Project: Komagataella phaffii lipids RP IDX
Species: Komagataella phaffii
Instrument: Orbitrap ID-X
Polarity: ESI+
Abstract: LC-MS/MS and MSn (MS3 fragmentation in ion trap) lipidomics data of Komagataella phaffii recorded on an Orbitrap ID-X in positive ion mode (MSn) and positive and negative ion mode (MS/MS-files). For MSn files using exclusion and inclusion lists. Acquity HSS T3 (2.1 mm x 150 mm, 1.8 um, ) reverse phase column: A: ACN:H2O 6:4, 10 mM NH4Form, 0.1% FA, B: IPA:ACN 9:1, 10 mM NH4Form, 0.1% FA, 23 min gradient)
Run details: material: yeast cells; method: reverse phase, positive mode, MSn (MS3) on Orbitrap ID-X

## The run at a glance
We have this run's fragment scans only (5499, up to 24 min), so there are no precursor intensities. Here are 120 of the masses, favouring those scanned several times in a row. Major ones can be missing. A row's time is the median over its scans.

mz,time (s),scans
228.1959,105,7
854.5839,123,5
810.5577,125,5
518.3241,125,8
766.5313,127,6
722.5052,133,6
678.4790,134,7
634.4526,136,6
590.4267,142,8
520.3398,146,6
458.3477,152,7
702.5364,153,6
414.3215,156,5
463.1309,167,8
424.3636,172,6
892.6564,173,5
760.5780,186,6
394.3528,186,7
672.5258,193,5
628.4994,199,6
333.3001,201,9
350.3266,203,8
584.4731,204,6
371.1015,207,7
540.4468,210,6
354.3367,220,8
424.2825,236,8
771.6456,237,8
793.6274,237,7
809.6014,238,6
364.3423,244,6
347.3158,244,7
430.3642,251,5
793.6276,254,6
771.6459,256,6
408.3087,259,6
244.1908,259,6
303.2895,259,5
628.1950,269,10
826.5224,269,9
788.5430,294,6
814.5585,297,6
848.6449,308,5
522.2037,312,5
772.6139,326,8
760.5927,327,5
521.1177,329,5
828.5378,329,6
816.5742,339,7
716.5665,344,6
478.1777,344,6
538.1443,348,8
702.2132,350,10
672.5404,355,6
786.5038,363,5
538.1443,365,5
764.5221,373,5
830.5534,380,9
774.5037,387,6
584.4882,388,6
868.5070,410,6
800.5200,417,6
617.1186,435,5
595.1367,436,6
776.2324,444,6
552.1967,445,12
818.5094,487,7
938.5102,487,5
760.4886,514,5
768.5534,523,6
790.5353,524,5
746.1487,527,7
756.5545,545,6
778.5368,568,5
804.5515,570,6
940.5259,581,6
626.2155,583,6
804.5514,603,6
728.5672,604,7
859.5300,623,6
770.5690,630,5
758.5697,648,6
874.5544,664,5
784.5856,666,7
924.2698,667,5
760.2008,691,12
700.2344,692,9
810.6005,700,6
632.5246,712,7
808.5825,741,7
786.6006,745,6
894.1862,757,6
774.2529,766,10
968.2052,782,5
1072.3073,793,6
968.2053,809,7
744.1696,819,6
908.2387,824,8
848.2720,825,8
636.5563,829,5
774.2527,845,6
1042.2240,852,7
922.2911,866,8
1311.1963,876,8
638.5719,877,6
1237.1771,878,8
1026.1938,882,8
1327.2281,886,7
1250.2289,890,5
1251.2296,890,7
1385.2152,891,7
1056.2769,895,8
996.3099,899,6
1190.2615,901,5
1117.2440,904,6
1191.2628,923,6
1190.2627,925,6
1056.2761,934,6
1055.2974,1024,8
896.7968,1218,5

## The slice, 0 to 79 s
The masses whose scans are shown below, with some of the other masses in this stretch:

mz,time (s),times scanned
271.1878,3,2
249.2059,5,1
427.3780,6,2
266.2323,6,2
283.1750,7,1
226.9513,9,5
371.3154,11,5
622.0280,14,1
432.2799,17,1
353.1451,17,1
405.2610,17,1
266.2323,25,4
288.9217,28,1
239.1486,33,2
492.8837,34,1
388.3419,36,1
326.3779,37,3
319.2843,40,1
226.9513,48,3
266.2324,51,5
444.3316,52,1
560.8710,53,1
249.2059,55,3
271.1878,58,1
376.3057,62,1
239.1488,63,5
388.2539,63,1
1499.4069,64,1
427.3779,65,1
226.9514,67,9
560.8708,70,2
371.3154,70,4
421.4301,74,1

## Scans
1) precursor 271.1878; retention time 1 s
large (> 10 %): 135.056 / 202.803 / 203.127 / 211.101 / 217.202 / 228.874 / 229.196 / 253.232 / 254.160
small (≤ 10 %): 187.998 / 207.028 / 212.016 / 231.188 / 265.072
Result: Ion formula C13H28NaO4+; adduct and structure open. This ion alone may not settle the call. Much of the strong signal is not assigned to this ion.

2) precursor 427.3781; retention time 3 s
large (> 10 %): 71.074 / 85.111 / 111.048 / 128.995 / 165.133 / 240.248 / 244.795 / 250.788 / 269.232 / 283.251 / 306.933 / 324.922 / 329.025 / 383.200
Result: Ion formula C26H51O4+; adduct and structure open. This scan alone may not settle the call.

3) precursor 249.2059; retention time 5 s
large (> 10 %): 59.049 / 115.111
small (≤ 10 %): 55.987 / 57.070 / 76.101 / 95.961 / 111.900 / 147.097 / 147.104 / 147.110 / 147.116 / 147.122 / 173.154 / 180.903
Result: Likely formula C13H28O4 ([M+H]+, ion C13H29O4+). This scan alone may not settle the call. (p = 0.86).
Assigned peaks: 57.070 = C4H9+ loss of C9H20O4 | 59.049 = C3H7O+ loss of C10H22O3 | 115.111 = C7H15O+ loss of C6H14O3 | 147.116 = C11H15+ | 173.154 = C10H21O2+ loss of C3H8O2
Chance of each structure for C13H28O4 [M+H]+: 10% Tri(propylene glycol) butyl ether, CCCCOCC(C)OCC(C)OCC(C)O | 6% Tripropylene glycol butyl ether, CCCCOC(CC)OC(C)COC(O)CC | 84% none of these

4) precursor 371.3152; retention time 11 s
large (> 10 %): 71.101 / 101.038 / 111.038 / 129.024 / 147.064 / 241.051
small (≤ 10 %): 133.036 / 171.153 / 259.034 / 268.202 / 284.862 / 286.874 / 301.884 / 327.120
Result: Ion formula C22H43O4+; adduct and structure open. This scan alone may not settle the call. Much of the strong signal is not assigned to this ion.

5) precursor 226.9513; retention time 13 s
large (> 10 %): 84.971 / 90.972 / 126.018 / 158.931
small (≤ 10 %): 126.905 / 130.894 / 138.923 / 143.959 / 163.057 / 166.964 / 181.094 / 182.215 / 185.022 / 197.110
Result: Likely salt cluster ion. (p = 0.65)

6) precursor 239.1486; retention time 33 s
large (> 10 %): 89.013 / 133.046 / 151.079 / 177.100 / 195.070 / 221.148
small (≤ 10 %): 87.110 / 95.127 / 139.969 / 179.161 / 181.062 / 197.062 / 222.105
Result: Ion formula C10H23O6+; adduct and structure open. This scan alone may not settle the call. Much of the strong signal is not assigned to this ion.

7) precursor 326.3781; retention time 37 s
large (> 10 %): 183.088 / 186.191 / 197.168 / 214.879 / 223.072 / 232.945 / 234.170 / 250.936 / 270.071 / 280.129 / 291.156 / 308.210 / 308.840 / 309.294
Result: Tentative composition C22H48N+. Much of the strong signal is not assigned to this ion.

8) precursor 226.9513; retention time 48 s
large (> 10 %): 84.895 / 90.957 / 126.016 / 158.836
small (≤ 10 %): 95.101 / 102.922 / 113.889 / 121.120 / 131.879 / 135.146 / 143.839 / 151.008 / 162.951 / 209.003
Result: Likely salt cluster ion. (p = 0.65)

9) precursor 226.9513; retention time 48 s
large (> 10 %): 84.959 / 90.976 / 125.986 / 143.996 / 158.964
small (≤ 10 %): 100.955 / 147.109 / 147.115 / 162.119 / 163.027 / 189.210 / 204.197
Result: Likely salt cluster ion. (p = 0.65)

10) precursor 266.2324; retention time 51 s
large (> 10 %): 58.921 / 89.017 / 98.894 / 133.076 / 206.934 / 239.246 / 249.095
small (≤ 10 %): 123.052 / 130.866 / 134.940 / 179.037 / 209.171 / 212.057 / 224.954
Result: Tentative composition C13H32NO4+. This ion alone may not settle the call. Much of the strong signal is not assigned to this ion.

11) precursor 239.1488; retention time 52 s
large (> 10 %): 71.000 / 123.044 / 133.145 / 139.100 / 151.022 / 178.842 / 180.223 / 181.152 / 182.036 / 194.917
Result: Fragments with one fitting formula: 133.145 C5H17N4+.

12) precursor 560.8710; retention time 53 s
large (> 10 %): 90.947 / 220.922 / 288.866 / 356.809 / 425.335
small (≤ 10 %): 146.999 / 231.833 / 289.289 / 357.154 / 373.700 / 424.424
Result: Likely inorganic or metal-containing ion. (p = 0.65)

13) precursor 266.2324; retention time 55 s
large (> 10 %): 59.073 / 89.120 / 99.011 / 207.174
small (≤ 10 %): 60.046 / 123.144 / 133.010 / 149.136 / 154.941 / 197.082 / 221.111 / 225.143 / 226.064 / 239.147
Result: Tentative composition C13H32NO4+. This ion alone may not settle the call. Much of the strong signal is not assigned to this ion.

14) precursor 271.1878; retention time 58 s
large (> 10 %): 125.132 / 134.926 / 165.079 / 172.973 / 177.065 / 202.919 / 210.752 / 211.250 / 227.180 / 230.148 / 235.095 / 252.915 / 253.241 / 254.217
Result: Ion formula C13H28NaO4+; adduct and structure open. This ion alone may not settle the call. Much of the strong signal is not assigned to this ion.

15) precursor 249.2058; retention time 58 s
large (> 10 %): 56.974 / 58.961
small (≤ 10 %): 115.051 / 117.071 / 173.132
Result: Ion formula C13H29O4+; adduct and structure open. This scan alone may not settle the call. Much of the strong signal is not assigned to this ion.

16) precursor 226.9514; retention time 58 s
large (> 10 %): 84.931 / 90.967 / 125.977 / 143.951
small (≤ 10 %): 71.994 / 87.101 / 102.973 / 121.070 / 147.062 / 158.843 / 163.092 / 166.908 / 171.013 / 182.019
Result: Likely salt cluster ion. This scan alone may not settle the call. (p = 0.95)

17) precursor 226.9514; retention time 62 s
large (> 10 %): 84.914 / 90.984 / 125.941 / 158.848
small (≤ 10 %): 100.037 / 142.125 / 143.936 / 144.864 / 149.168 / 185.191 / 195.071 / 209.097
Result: Likely salt cluster ion. (p = 0.65)

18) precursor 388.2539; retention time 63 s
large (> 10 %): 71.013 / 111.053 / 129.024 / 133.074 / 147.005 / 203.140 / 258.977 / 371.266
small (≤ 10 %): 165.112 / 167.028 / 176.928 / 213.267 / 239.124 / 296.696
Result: Fragments with one fitting formula: 165.112 C7H17O4+, 71.013 C3H3O2+.

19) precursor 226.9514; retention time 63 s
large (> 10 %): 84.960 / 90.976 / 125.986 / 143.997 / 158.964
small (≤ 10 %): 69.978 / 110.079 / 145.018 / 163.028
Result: Likely salt cluster ion. (p = 0.65)

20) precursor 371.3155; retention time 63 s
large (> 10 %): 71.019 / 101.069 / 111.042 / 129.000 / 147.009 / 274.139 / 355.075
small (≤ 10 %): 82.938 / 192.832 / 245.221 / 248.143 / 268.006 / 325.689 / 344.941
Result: Tentative composition C22H43O4+. This ion alone may not settle the call. Much of the strong signal is not assigned to this ion.

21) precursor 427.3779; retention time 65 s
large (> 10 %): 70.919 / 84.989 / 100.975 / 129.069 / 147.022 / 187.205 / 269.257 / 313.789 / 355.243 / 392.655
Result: Tentative composition C26H51O4+.

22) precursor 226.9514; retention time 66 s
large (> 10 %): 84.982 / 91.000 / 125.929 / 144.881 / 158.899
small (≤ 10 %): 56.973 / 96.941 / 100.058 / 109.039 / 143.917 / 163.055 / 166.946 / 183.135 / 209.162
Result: Likely salt cluster ion. This scan alone may not settle the call. (p = 0.95)

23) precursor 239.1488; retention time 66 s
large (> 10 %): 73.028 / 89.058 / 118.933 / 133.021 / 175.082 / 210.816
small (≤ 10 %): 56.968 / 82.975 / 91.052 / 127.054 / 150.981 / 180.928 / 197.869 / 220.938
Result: Unknown.

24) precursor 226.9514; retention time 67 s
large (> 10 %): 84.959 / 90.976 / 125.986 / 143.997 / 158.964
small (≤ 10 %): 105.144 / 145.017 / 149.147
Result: Likely salt cluster ion. (p = 0.65)

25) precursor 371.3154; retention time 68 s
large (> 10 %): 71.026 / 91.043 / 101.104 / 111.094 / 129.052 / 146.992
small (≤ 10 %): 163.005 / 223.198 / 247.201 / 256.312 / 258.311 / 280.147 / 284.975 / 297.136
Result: Ion formula C22H43O4+; adduct and structure open. This scan alone may not settle the call. Much of the strong signal is not assigned to this ion.

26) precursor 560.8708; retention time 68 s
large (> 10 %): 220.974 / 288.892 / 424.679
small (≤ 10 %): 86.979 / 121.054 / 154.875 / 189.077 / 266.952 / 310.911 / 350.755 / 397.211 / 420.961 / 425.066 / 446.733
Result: Likely inorganic or metal-containing ion. (p = 0.65)

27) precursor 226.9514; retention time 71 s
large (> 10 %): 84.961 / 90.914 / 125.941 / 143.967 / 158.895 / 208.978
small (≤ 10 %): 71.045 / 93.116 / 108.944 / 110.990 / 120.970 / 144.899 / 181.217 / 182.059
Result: Likely salt cluster ion. (p = 0.65)

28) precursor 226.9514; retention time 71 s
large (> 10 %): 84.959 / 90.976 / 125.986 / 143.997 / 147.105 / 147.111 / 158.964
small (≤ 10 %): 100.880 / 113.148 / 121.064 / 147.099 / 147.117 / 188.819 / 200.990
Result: Likely salt cluster ion. This scan alone may not settle the call. (p = 0.95)

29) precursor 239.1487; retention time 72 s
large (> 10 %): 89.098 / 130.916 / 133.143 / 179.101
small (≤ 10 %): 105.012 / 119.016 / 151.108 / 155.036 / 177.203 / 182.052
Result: Ion formula C10H23O6+; adduct and structure open. This scan alone may not settle the call. Much of the strong signal is not assigned to this ion.

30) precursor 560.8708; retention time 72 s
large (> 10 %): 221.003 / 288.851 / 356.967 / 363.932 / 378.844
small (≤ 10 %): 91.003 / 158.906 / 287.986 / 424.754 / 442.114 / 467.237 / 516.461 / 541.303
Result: Likely inorganic or metal-containing ion. (p = 0.65)

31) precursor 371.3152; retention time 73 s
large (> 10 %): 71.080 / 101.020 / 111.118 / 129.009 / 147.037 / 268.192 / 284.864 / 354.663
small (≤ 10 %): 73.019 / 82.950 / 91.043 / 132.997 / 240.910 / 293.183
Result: Ion formula C22H43O4+; adduct and structure open. This scan alone may not settle the call. Much of the strong signal is not assigned to this ion.

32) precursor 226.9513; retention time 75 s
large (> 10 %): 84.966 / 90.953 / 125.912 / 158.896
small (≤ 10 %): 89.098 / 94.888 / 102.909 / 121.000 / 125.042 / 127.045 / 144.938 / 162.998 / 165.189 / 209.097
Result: Likely salt cluster ion. (p = 0.65)

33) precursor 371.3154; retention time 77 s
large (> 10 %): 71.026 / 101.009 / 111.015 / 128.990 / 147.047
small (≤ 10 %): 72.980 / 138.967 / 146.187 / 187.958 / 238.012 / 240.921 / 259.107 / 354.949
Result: Ion formula C22H43O4+; adduct and structure open. This scan alone may not settle the call. Much of the strong signal is not assigned to this ion.

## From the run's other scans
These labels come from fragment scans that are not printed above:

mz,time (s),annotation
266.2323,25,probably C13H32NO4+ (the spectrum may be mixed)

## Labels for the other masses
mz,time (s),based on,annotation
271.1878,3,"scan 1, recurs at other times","probably C13H28NaO4+ (the spectrum may be mixed) (perhaps background, or a peak's tail)"
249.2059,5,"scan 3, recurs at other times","probably C13H28O4 [M+H]+ (perhaps background, or a peak's tail)"
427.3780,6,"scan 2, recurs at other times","probably C26H51O4+ (perhaps background, or a peak's tail)"
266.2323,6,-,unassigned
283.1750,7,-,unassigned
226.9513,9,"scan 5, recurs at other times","probably a salt cluster ion (perhaps background, or a peak's tail)"
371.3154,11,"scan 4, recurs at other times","probably C22H43O4+ (the spectrum may be mixed) (perhaps background, or a peak's tail)"
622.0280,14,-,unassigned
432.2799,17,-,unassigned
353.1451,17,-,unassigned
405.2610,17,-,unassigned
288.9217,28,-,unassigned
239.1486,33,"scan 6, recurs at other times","probably C10H23O6+ (the spectrum may be mixed) (perhaps background, or a peak's tail)"
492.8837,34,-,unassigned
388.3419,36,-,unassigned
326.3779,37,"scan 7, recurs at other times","tentatively C22H48N+ (the spectrum may be mixed) (perhaps background, or a peak's tail)"
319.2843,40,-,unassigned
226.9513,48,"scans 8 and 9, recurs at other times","probably a salt cluster ion (perhaps background, or a peak's tail)"
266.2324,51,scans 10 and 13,tentatively C13H32NO4+ (the spectrum may be mixed)
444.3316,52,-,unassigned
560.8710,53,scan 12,probably an inorganic or metal-containing ion
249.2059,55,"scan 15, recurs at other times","probably C13H29O4+ (the spectrum may be mixed) (perhaps background, or a peak's tail)"
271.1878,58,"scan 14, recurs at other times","probably C13H28NaO4+ (the spectrum may be mixed) (perhaps background, or a peak's tail)"
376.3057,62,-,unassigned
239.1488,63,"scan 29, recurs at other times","probably C10H23O6+ (the spectrum may be mixed) (perhaps background, or a peak's tail)"
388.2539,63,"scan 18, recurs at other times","unassigned (perhaps background, or a peak's tail)"
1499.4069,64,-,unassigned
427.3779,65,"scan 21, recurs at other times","tentatively C26H51O4+ (perhaps background, or a peak's tail)"
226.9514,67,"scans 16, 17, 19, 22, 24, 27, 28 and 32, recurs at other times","probably a salt cluster ion (perhaps background, or a peak's tail)"
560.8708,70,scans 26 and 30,probably an inorganic or metal-containing ion
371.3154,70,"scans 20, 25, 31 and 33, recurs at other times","tentatively C22H43O4+ (the spectrum may be mixed) (perhaps background, or a peak's tail)"
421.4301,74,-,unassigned